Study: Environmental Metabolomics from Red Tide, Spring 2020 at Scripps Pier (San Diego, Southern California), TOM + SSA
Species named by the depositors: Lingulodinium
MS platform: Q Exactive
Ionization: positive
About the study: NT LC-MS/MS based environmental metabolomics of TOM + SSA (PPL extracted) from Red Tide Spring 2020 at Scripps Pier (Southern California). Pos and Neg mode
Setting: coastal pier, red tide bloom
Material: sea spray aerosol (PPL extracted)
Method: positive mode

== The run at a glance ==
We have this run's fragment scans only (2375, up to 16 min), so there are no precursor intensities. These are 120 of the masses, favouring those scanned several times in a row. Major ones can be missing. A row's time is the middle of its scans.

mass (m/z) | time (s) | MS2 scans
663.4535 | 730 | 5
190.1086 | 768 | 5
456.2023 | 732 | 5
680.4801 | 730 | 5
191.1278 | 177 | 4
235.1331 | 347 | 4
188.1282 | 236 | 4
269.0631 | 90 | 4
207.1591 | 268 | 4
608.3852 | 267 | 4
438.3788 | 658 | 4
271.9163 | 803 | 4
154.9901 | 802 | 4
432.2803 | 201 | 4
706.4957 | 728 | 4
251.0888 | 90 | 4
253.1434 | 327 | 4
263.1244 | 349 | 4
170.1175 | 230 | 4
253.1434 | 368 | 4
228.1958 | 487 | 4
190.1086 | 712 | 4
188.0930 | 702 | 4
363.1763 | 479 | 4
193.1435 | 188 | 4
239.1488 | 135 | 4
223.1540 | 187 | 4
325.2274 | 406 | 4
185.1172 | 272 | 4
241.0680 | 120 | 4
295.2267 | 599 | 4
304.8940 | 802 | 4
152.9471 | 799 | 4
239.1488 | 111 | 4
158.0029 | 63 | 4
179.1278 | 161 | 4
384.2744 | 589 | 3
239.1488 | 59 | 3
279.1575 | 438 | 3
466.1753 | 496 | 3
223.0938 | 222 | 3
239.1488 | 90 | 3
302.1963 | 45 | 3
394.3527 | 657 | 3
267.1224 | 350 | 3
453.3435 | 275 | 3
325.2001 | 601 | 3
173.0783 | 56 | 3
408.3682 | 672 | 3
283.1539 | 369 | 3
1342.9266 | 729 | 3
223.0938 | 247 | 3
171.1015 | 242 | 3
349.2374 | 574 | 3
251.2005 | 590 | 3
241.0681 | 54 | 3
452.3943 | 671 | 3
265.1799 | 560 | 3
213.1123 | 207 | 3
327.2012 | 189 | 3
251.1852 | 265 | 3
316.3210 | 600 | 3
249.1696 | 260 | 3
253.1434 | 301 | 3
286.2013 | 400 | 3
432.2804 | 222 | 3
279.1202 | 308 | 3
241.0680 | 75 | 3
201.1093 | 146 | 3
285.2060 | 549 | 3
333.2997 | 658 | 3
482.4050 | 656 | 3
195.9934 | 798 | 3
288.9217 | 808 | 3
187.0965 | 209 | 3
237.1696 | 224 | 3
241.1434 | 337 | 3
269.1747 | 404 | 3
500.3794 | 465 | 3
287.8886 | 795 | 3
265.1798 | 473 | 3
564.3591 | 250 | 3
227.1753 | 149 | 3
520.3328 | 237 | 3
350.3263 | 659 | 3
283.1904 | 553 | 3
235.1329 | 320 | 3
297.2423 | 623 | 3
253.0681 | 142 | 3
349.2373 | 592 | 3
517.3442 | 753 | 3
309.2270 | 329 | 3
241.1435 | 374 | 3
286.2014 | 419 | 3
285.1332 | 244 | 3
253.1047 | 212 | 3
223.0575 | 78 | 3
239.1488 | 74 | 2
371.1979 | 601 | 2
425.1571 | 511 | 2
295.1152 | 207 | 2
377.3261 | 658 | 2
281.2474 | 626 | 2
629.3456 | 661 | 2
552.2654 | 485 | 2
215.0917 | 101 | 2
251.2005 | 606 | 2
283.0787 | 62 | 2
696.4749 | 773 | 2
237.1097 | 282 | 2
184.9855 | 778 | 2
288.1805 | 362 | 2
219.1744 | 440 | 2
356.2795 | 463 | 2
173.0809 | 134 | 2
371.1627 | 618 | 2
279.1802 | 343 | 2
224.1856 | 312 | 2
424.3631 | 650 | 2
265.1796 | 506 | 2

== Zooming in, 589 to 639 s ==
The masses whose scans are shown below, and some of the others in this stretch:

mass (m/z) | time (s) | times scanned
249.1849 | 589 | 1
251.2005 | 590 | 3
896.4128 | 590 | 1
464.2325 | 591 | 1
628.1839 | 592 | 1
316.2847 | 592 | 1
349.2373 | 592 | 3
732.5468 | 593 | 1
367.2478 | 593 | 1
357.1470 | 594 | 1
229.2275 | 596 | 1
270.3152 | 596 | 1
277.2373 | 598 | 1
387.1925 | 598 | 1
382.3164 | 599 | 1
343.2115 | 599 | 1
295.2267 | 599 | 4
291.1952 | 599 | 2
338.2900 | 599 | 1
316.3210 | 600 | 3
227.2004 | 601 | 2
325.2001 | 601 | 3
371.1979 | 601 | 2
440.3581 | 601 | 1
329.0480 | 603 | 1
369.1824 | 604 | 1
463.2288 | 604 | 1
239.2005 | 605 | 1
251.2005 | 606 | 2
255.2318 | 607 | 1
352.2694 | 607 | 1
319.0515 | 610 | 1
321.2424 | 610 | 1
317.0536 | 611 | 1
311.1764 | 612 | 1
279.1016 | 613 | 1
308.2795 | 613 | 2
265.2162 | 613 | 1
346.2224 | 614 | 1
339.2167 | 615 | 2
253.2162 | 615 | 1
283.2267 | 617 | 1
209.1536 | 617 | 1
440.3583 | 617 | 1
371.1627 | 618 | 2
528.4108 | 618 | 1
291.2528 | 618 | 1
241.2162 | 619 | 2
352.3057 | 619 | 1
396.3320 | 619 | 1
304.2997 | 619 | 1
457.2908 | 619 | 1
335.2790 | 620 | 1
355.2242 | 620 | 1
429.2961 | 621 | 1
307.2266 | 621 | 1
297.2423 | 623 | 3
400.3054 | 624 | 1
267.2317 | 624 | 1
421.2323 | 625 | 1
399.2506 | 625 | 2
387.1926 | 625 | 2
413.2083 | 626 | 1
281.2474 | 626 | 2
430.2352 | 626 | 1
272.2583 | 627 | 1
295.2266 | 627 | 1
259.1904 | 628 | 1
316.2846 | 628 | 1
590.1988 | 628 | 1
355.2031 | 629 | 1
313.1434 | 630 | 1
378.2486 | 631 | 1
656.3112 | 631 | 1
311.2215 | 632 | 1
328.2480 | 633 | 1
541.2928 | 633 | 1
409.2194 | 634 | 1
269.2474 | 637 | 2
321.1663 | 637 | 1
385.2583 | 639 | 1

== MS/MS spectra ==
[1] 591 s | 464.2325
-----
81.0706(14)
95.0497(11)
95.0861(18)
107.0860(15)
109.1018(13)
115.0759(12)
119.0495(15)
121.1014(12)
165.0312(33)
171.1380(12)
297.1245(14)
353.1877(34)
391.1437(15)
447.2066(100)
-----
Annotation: Neutral losses: NH3 to 447.2066. Small ions: 171.1380 C10H19O2+, 115.0759 C6H11O2+, 109.1018 C8H13+, 107.0860 C8H11+, 95.0861 C7H11+, 95.0497 C6H7O+, 81.0706 C6H9+. No formula scored well. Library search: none.

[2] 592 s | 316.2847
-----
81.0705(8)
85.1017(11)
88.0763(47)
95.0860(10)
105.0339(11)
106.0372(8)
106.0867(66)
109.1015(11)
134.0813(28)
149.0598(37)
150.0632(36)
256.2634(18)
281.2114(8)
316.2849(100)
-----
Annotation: Tentative composition C18H38NO3+.
Peaks:
81.0705 C6H9+
85.1017 C6H13+
88.0763 C4H10NO+
95.0860 C7H11+
106.0867 C4H12NO2+
109.1015 C8H13+
134.0813 C5H12NO3+
256.2634 C16H34NO+ loss of C2H4O2
316.2849 C18H38NO3+ (precursor)

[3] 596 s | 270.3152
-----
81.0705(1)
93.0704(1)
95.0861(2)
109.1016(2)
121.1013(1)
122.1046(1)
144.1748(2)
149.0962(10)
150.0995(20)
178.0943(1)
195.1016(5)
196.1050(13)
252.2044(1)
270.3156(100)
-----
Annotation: Tentative composition C18H40N+.

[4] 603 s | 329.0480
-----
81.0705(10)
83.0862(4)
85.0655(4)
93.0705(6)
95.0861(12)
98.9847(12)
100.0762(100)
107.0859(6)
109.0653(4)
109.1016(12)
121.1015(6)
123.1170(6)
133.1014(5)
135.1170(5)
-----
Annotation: Small ions: 123.1170 C9H15+, 109.1016 C8H13+, 107.0859 C8H11+, 100.0762 C5H10NO+, 95.0861 C7H11+, 93.0705 C7H9+, 81.0705 C6H9+. No formula scored well. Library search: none.

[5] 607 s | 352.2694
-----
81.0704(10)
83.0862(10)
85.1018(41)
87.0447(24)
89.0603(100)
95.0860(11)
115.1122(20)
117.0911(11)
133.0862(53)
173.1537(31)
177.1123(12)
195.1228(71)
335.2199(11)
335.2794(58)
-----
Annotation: Tentative composition C17H38NO6+. The call may need more than this one scan.
Peaks:
81.0704 C6H9+
83.0862 C6H11+
85.1018 C6H13+
87.0447 C4H7O2+
89.0603 C4H9O2+
95.0860 C7H11+
115.1122 C7H15O+
117.0911 C6H13O2+
173.1537 C10H21O2+
177.1123 C8H17O4+
195.1228 C8H19O5+

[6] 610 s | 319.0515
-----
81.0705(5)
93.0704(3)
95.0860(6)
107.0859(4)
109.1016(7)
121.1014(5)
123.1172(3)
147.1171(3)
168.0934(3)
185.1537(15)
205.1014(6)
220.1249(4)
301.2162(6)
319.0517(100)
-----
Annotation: Small ions: 109.1016 C8H13+, 107.0859 C8H11+, 95.0860 C7H11+, 93.0704 C7H9+, 81.0705 C6H9+. No formula scored well. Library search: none.

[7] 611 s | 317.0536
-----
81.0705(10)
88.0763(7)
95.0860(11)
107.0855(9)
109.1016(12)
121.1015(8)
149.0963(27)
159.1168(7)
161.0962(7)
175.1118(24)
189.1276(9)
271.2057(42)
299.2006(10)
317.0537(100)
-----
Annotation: Small ions: 109.1016 C8H13+, 107.0855 C8H11+, 95.0860 C7H11+, 88.0763 C4H10NO+, 81.0705 C6H9+. No formula scored well. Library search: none.

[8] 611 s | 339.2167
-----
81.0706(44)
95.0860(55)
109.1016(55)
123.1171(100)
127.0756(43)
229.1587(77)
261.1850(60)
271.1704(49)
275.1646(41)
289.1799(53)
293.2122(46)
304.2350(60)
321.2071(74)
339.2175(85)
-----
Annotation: Composition C19H31O5+; not identified further.
Peaks:
81.0706 C6H9+
95.0860 C7H11+
109.1016 C8H13+
123.1171 C9H15+
127.0756 C7H11O2+
229.1587 C16H21O+
261.1850 C17H25O2+ loss of C2H6O3
271.1704 C18H23O2+
275.1646 C17H23O3+
289.1799 C18H25O3+
293.2122 C18H29O3+ loss of CH2O2
321.2071 C19H29O4+ loss of H2O
339.2175 C19H31O5+ (precursor)

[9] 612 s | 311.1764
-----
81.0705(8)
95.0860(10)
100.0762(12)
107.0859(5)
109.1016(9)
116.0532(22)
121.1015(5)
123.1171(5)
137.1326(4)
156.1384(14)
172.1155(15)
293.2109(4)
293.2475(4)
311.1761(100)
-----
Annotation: Small ions: 156.1384 C9H18NO+, 137.1326 C10H17+, 123.1171 C9H15+, 109.1016 C8H13+, 107.0859 C8H11+, 100.0762 C5H10NO+, 95.0860 C7H11+, 81.0705 C6H9+. No formula scored well. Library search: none.

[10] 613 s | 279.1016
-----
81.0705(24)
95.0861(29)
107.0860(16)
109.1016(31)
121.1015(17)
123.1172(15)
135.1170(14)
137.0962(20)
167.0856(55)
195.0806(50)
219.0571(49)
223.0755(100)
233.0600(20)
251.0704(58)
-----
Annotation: Neutral losses: C2H4 to 251.0704, C2H6O to 233.0600. Tentative formulas, best first: C18H15O3+, score 0.85; C10H19N2O5S+, score 0.08. Assuming C18H15O3+: fragments: 251.0704 C16H11O3+, 233.0600 C16H9O2+, 223.0755 C15H11O2+, 195.0806 C14H11O+, 167.0856 C13H11+, 81.0705 C6H9+. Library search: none.

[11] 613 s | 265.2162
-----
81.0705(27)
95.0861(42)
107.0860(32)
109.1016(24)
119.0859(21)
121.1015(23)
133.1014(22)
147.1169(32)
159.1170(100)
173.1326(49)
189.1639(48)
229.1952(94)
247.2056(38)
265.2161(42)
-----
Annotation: Composition C17H29O2+; not identified further.
Peaks:
81.0705 C6H9+
95.0861 C7H11+
107.0860 C8H11+
109.1016 C8H13+
119.0859 C9H11+
147.1169 C11H15+
189.1639 C14H21+ loss of C3H8O2
229.1952 C17H25+ loss of 2 H2O
247.2056 C17H27O+ loss of H2O
265.2161 C17H29O2+ (precursor)

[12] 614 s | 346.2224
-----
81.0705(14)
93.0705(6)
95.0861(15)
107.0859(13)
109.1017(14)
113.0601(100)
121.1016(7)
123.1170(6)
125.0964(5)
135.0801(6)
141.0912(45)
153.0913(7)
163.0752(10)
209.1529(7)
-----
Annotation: Likely formula C17H28O6 ([M+NH4]+, ion C17H32NO6+).
Peaks:
81.0705 C6H9+
93.0705 C7H9+
95.0861 C7H11+
107.0859 C8H11+
109.1017 C8H13+
113.0601 C6H9O2+
123.1170 C9H15+
125.0964 C8H13O+
141.0912 C8H13O2+
153.0913 C9H13O2+
163.0752 C10H11O2+

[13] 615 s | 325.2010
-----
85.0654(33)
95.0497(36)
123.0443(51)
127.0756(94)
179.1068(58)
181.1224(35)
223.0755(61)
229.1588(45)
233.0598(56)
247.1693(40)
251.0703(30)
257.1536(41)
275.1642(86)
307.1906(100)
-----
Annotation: Likely formula C18H28O5 ([M+H]+, ion C18H29O5+).
Peaks:
85.0654 C5H9O+
95.0497 C6H7O+
123.0443 C7H7O2+
127.0756 C7H11O2+
179.1068 C11H15O2+
181.1224 C11H17O2+
229.1588 C16H21O+
247.1693 C16H23O2+ loss of C2H6O3
257.1536 C17H21O2+
275.1642 C17H23O3+
307.1906 C18H27O4+ loss of H2O

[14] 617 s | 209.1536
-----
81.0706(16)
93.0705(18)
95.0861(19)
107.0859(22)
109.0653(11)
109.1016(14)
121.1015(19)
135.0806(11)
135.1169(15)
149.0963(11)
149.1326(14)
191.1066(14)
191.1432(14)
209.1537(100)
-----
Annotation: Composition C13H21O2+; not identified further.
Peaks:
81.0706 C6H9+
93.0705 C7H9+
95.0861 C7H11+
107.0859 C8H11+
109.0653 C7H9O+
109.1016 C8H13+
135.1169 C10H15+ loss of C3H6O2
149.0963 C10H13O+ loss of C3H8O
149.1326 C11H17+ loss of C2H4O2
191.1432 C13H19O+ loss of H2O
209.1537 C13H21O2+ (precursor)

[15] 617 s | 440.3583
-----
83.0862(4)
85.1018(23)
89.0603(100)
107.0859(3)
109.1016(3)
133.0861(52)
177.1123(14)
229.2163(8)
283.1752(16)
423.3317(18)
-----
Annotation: Likely formula C22H46O7 ([M+NH4]+, ion C22H50NO7+).
Peaks:
85.1018 C6H13+
89.0603 C4H9O2+
177.1123 C8H17O4+
229.2163 C14H29O2+
283.1752 C12H27O7+
423.3317 C22H47O7+ loss of NH3
Possible structures for C22H46O7 [M+NH4]+ (probability):
0.45 CCCCCCCCCCOCCOCCOCCOCCOCCOCCO
0.06 CC(C)CCCCCCCOCCOCCOCCOCCOCCOCCO
0.49 not listed

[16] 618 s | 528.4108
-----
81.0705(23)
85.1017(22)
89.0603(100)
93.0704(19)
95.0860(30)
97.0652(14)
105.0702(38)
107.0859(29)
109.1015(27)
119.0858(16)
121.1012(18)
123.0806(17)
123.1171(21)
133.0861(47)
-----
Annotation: Tentative composition C26H58NO9+.
Peaks:
81.0705 C6H9+
85.1017 C6H13+
89.0603 C4H9O2+
93.0704 C7H9+
95.0860 C7H11+
97.0652 C6H9O+
105.0702 C8H9+
107.0859 C8H11+
109.1015 C8H13+
119.0858 C9H11+
123.1171 C9H15+
Possible structures for C26H54O9 [M+NH4]+ (probability):
0.29 CCCCCCCCCCOCCOCCOCCOCCOCCOCCOCCOCCO
0.71 not listed

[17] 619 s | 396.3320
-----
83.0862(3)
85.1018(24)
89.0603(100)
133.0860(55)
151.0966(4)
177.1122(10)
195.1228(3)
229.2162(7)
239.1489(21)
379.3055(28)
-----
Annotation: Tentatively 2-[2-[2-[2-(2-decoxyethoxy)ethoxy]ethoxy]ethoxy]ethanol, CCCCCCCCCCOCCOCCOCCOCCOCCO or a related isomer (C20H42O6, [M+NH4]+).
Peaks:
85.1018 C6H13+
89.0603 C4H9O2+
151.0966 C6H15O4+
177.1122 C8H17O4+
239.1489 C10H23O6+
379.3055 C20H43O6+ loss of NH3

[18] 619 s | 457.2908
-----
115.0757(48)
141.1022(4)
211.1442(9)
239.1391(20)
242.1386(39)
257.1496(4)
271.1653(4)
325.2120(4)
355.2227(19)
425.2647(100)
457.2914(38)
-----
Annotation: Tentative composition C23H41N2O7+.
Peaks:
115.0757 C6H11O2+
211.1442 C11H19N2O2+
239.1391 C12H19N2O3+
242.1386 C12H20NO4+
271.1653 C13H23N2O4+
355.2227 C18H31N2O5+
425.2647 C22H37N2O6+ loss of CH4O
457.2914 C23H41N2O7+ (precursor)

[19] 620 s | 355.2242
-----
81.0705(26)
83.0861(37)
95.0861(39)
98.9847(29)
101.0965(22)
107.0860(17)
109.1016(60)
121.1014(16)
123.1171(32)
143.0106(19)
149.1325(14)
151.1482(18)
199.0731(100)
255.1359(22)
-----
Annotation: Likely formula C16H35O6P ([M+H]+, ion C16H36O6P+).
Peaks:
81.0705 C6H9+
83.0861 C6H11+
95.0861 C7H11+
98.9847 H4O4P+
101.0965 C6H13O+
107.0860 C8H11+
109.1016 C8H13+
123.1171 C9H15+
143.0106 C2H8O5P+
149.1325 C11H17+
151.1482 C11H19+
199.0731 C6H16O5P+
255.1359 C10H24O5P+
Possible structures for C16H35O6P [M+H]+ (probability):
0.21 CCCCOCCOP(=O)(OCCCC)OCCOCCCC (in silico)
0.79 not listed

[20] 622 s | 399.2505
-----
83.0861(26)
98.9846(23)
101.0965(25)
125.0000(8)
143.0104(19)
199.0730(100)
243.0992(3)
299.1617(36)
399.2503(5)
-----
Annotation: Neutral formula C18H39O7P ([M+H]+); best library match Tri(butoxyethyl)phosphate, SMILES C(COCCCC)OP(=O)(OCCOCCCC)OCCOCCCC.
Peaks:
83.0861 C6H11+
98.9846 H4O4P+
101.0965 C6H13O+ from *CCOCCCC
125.0000 C2H6O4P+
143.0104 C2H8O5P+
199.0730 C6H16O5P+
243.0992 C8H20O6P+
299.1617 C12H28O6P+ from *OP(=O)(OCCOCCCC)OCCOCCCC
399.2503 C18H40O7P+ (precursor)

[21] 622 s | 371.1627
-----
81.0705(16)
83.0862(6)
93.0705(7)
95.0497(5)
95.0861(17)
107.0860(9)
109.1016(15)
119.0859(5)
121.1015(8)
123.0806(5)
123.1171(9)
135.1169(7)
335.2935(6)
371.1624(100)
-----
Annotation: Small ions: 135.1169 C10H15+, 123.1171 C9H15+, 119.0859 C9H11+, 109.1016 C8H13+, 107.0860 C8H11+, 95.0861 C7H11+, 95.0497 C6H7O+, 93.0705 C7H9+, 83.0862 C6H11+, 81.0705 C6H9+. No formula scored well. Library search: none. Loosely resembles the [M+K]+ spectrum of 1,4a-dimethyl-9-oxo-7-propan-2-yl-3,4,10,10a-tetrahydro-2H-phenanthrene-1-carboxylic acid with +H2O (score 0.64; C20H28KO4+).

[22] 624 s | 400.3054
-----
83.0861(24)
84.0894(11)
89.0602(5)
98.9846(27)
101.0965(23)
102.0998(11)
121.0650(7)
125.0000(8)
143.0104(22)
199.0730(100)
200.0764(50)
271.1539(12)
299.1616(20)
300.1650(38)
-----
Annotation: Likely formula C22H38O5 ([M+NH4]+, ion C22H42NO5+). Some main peaks are unassigned, so the spectrum may be mixed.

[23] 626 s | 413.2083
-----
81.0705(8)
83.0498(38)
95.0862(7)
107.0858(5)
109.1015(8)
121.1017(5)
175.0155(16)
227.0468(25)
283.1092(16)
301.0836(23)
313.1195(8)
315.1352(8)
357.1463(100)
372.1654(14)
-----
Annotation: Tentative composition C21H34O6P+.
Peaks:
81.0705 C6H9+
83.0498 C5H7O+
95.0862 C7H11+
107.0858 C8H11+
109.1015 C8H13+
175.0155 C6H8O4P+
227.0468 C10H12O4P+
283.1092 C14H20O4P+
301.0836 C13H18O6P+
357.1463 C17H26O6P+ loss of C4H8

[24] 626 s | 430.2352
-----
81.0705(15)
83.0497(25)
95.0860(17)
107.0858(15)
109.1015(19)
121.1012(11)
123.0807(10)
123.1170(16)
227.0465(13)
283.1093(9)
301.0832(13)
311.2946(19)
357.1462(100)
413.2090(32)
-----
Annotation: Neutral losses: NH3 to 413.2090. Small ions: 123.1170 C9H15+, 109.1015 C8H13+, 107.0858 C8H11+, 95.0860 C7H11+, 83.0497 C5H7O+, 81.0705 C6H9+. No formula scored well. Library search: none.

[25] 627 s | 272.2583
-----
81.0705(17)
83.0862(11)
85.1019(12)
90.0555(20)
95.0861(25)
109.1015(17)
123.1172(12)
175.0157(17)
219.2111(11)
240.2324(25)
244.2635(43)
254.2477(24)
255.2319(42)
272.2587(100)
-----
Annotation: Tentatively the lipid NAE 14:0 (C16H33NO2, [M+H]+).
Peaks:
81.0705 C6H9+
83.0862 C6H11+
85.1019 C6H13+
90.0555 C3H8NO2+
95.0861 C7H11+
109.1015 C8H13+
123.1172 C9H15+
219.2111 C16H27+ loss of 2 H2O + NH3
240.2324 C15H30NO+ loss of CH4O
244.2635 C15H34NO+ loss of CO
254.2477 C16H32NO+ loss of H2O
255.2319 C16H31O2+ loss of NH3
272.2587 C16H34NO2+ (precursor)

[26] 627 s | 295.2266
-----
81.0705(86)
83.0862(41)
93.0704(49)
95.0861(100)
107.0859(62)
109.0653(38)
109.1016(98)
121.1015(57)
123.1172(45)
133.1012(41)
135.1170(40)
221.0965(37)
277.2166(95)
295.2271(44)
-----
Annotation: Composition C18H31O3+; not identified further.
Peaks:
81.0705 C6H9+
83.0862 C6H11+
93.0704 C7H9+
95.0861 C7H11+
107.0859 C8H11+
109.0653 C7H9O+
109.1016 C8H13+
123.1172 C9H15+
135.1170 C10H15+
277.2166 C18H29O2+ loss of H2O
295.2271 C18H31O3+ (precursor)

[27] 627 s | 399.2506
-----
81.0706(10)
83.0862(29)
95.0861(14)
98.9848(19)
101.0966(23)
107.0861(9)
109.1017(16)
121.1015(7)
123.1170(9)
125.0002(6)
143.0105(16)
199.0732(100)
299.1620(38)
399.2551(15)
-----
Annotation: [M+H]+ of C18H39O7P, probably Tri(butoxyethyl)phosphate, CCCCOCCOP(=O)(OCCOCCCC)OCCOCCCC.
Peaks:
81.0706 C6H9+
83.0862 C6H11+
95.0861 C7H11+
98.9848 H4O4P+
101.0966 C6H13O+ from *CCOCCCC
107.0861 C8H11+
109.1017 C8H13+
123.1170 C9H15+
125.0002 C2H6O4P+
143.0105 C2H8O5P+
199.0732 C6H16O5P+
299.1620 C12H28O6P+ from *OP(=O)(OCCOCCCC)OCCOCCCC
399.2551 C18H40O7P+ (precursor)
Possible structures for C18H39O7P [M+H]+ (probability):
0.86 Tri(butoxyethyl)phosphate, CCCCOCCOP(=O)(OCCOCCCC)OCCOCCCC
0.14 not listed

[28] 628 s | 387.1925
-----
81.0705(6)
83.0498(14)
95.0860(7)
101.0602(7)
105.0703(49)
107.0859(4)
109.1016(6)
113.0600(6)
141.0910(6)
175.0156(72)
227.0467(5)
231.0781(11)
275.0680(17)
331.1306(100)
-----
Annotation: Tentative composition C21H27N2O5+. This scan alone may not settle the call.
Peaks:
81.0705 C6H9+
83.0498 C5H7O+
95.0860 C7H11+
101.0602 C5H9O2+
105.0703 C8H9+
107.0859 C8H11+
109.1016 C8H13+
113.0600 C6H9O2+
141.0910 C8H13O2+
227.0467 C12H7N2O3+
331.1306 C17H19N2O5+ loss of C4H8

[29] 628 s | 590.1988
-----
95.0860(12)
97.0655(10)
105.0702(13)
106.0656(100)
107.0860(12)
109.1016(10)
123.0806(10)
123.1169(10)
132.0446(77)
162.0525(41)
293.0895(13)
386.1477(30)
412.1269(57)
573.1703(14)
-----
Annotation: Likely formula C29H22F6N4O2 ([M+NH4]+, ion C29H26F6N5O2+).
Peaks:
95.0860 C7H11+
97.0655 C6H9O+
105.0702 C8H9+
109.1016 C8H13+
123.1169 C9H15+
132.0446 C8H6NO+
162.0525 C7H7F3N+
386.1477 C21H19F3N3O+
Possible structures for C29H22F6N4O2 [M+NH4]+ (probability):
0.33 O=C(Nc1ccc(Cc2ccc(NC(=O)Nc3ccccc3C(F)(F)F)cc2)cc1)Nc1ccccc1C(F)(F)F
0.07 O=C(Nc1ccc(Cc2ccc(NC(=O)Nc3cccc(C(F)(F)F)c3)cc2)cc1)Nc1cccc(C(F)(F)F)c1
0.60 not listed

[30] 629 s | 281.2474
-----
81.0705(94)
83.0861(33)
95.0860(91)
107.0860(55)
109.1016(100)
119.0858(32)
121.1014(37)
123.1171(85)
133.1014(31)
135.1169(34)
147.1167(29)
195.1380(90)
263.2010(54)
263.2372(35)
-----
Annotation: Composition C18H33O2+; not identified further.
Peaks:
81.0705 C6H9+
83.0861 C6H11+
95.0860 C7H11+
107.0860 C8H11+
109.1016 C8H13+
119.0858 C9H11+
123.1171 C9H15+
135.1169 C10H15+
147.1167 C11H15+
195.1380 C12H19O2+ loss of C6H14
263.2372 C18H31O+ loss of H2O

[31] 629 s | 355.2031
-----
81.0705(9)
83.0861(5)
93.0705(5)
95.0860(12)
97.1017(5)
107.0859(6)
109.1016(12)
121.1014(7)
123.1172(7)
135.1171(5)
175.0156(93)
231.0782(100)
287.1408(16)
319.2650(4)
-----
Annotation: Neutral losses: C5H8 to 287.1408. Small ions: 123.1172 C9H15+, 109.1016 C8H13+, 107.0859 C8H11+, 95.0860 C7H11+, 93.0705 C7H9+, 83.0861 C6H11+, 81.0705 C6H9+. Tentative formulas, best first: C19H32O4P+, score 0.33. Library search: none.

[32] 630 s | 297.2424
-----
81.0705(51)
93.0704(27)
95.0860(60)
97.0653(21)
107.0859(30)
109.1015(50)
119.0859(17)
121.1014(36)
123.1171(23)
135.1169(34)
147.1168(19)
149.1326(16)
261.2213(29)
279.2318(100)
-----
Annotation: Composition C18H33O3+; not identified further.
Peaks:
81.0705 C6H9+
93.0704 C7H9+
95.0860 C7H11+
97.0653 C6H9O+
107.0859 C8H11+
109.1015 C8H13+
119.0859 C9H11+
123.1171 C9H15+
135.1169 C10H15+
147.1168 C11H15+
149.1326 C11H17+
261.2213 C18H29O+ loss of 2 H2O
279.2318 C18H31O2+ loss of H2O

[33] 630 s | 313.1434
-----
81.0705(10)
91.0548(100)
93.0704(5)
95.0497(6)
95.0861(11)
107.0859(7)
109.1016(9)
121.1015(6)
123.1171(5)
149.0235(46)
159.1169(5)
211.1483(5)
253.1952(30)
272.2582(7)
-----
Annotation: Tentatively Benzyl butyl phthalate, CCCCOC(=O)c1ccccc1C(=O)OCc1ccccc1 or a related isomer (C19H20O4, [M+H]+).
Peaks:
81.0705 C6H9+
91.0548 C7H7+
93.0704 C7H9+
95.0497 C6H7O+
95.0861 C7H11+
107.0859 C8H11+
109.1016 C8H13+
123.1171 C9H15+
149.0235 C8H5O3+
159.1169 C12H15+
211.1483 C16H19+
Possible structures for C19H20O4 [M+H]+ (probability):
0.44 Benzyl butyl phthalate, CCCCOC(=O)c1ccccc1C(=O)OCc1ccccc1
0.06 Neopentyl glycol dibenzoate, CC(C)(COC(=O)c1ccccc1)COC(=O)c1ccccc1
0.50 not listed

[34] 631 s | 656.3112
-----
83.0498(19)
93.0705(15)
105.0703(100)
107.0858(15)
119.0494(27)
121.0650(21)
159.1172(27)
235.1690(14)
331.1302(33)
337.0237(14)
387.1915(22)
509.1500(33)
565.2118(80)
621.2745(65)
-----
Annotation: Neutral losses: H2O + NH3 to 621.2745. Small ions: 159.1172 C12H15+, 121.0650 C8H9O+, 107.0858 C8H11+, 105.0703 C8H9+, 93.0705 C7H9+, 83.0498 C5H7O+. No formula scored well. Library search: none.

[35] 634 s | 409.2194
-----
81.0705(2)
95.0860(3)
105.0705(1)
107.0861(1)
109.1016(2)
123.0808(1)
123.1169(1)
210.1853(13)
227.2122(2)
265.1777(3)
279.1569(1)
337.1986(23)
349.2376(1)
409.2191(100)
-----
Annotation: Likely formula C20H34O7 ([M+Na]+, ion C20H34NaO7+).
Peaks:
81.0705 C6H9+
95.0860 C7H11+
105.0705 C8H9+
107.0861 C8H11+
109.1016 C8H13+
123.1169 C9H15+
265.1777 C14H26NaO3+
279.1569 C14H24NaO4+
337.1986 C17H30NaO5+ loss of C3H4O2
409.2191 C20H34NaO7+ (precursor)

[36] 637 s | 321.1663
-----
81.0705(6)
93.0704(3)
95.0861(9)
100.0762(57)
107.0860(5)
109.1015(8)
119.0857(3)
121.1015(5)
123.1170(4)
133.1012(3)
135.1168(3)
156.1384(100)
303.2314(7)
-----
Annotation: Tentative composition C16H26NaO5+. The call may need more than this one scan. Some main peaks are unassigned, so the spectrum may be mixed.

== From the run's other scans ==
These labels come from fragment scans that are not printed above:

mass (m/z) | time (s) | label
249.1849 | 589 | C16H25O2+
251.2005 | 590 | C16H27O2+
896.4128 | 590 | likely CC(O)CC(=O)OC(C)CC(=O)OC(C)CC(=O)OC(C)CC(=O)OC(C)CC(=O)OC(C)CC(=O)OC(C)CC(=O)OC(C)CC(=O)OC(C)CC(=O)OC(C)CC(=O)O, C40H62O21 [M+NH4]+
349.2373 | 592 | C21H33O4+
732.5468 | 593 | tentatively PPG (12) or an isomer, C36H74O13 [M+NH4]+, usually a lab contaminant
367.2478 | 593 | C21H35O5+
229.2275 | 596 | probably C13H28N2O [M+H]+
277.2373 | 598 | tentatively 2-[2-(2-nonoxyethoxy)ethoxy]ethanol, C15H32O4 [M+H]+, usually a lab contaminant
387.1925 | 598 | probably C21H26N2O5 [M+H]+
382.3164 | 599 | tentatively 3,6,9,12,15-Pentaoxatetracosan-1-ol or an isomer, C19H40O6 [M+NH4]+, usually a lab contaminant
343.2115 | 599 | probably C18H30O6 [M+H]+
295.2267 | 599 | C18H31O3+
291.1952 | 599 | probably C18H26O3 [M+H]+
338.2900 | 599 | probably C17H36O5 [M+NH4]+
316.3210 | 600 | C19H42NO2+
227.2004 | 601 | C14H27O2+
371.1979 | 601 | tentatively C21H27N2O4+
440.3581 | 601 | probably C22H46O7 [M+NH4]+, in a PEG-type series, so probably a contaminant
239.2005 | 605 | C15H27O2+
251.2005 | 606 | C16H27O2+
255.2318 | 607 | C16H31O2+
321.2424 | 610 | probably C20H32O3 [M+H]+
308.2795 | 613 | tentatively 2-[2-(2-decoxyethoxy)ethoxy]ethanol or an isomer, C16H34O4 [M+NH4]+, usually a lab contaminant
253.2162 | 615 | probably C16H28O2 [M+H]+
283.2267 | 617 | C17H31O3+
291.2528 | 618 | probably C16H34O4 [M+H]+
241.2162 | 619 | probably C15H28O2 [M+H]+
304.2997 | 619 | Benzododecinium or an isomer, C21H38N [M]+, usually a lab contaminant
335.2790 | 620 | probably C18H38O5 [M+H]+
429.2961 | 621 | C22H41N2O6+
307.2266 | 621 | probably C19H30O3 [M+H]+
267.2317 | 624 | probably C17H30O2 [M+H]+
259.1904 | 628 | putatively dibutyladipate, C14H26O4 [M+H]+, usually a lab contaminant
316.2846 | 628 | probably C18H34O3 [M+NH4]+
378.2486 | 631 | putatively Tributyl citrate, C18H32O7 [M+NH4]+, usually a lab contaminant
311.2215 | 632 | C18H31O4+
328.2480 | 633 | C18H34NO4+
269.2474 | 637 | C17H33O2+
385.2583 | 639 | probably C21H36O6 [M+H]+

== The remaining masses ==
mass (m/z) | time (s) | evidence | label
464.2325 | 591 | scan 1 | unknown
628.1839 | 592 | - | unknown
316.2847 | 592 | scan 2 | tentatively C18H38NO3+
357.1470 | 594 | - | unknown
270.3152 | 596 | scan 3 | tentatively C18H40N+
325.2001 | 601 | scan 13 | probably C18H28O5 [M+H]+
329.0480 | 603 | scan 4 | unknown
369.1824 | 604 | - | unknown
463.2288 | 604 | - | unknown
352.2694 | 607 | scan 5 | tentatively C17H38NO6+
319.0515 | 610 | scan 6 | unknown
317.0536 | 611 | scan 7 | unknown
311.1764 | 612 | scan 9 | unknown
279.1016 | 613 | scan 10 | unknown
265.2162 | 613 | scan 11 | C17H29O2+
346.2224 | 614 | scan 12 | probably C17H28O6 [M+NH4]+
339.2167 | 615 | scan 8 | C19H31O5+
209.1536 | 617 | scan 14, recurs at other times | C13H21O2+ (perhaps background, or a peak's tail)
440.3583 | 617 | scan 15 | probably C22H46O7 [M+NH4]+, in a PEG-type series, so probably a contaminant
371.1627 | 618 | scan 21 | unknown
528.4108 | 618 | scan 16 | tentatively C26H58NO9+, in a PEG-type series, so probably a contaminant
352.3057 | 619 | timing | probably [M+NH4]+ of the molecule that gives 335.2790 (C18H38O5)
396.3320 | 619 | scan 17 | tentatively 2-[2-[2-[2-(2-decoxyethoxy)ethoxy]ethoxy]ethoxy]ethanol or an isomer, C20H42O6 [M+NH4]+, usually a lab contaminant
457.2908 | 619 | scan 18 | tentatively C23H41N2O7+
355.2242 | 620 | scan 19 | probably C16H35O6P [M+H]+
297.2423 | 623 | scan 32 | C18H33O3+
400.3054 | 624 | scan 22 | probably C22H38O5 [M+NH4]+ (the spectrum may be mixed)
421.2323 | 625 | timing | probably [M+Na]+ of the molecule that gives 399.2506 (putatively Tri(butoxyethyl)phosphate), usually a lab contaminant
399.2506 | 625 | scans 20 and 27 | putatively Tri(butoxyethyl)phosphate, C18H39O7P [M+H]+, usually a lab contaminant
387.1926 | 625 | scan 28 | tentatively C21H27N2O5+
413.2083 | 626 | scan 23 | tentatively C21H34O6P+
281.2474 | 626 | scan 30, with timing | probably [M+H-H2O]+ of the molecule that gives 316.2846 (C18H34O3)
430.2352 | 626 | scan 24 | unknown
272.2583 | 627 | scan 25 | tentatively NAE 14:0, C16H33NO2 [M+H]+
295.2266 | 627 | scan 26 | C18H31O3+
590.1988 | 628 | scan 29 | probably C29H22F6N4O2 [M+NH4]+
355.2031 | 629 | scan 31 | unknown
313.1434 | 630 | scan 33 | tentatively Benzyl butyl phthalate or an isomer, C19H20O4 [M+H]+, usually a lab contaminant
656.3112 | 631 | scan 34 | unknown
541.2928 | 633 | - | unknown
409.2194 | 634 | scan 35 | probably C20H34O7 [M+Na]+
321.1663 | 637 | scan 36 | tentatively C16H26NaO5+ (the spectrum may be mixed)

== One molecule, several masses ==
- At 620 s, 2 masses probably come from one molecule, C18H38O5: 335.2790 [M+H]+ and 352.3057 [M+NH4]+.
- At 625 s, 2 masses probably come from one molecule, putatively Tri(butoxyethyl)phosphate (C18H39O7P), usually a lab contaminant: 399.2506 [M+H]+ and 421.2323 [M+Na]+.
- At 628 s, 2 masses probably come from one molecule, C18H34O3: 316.2846 [M+NH4]+ and 281.2474 [M+H-H2O]+.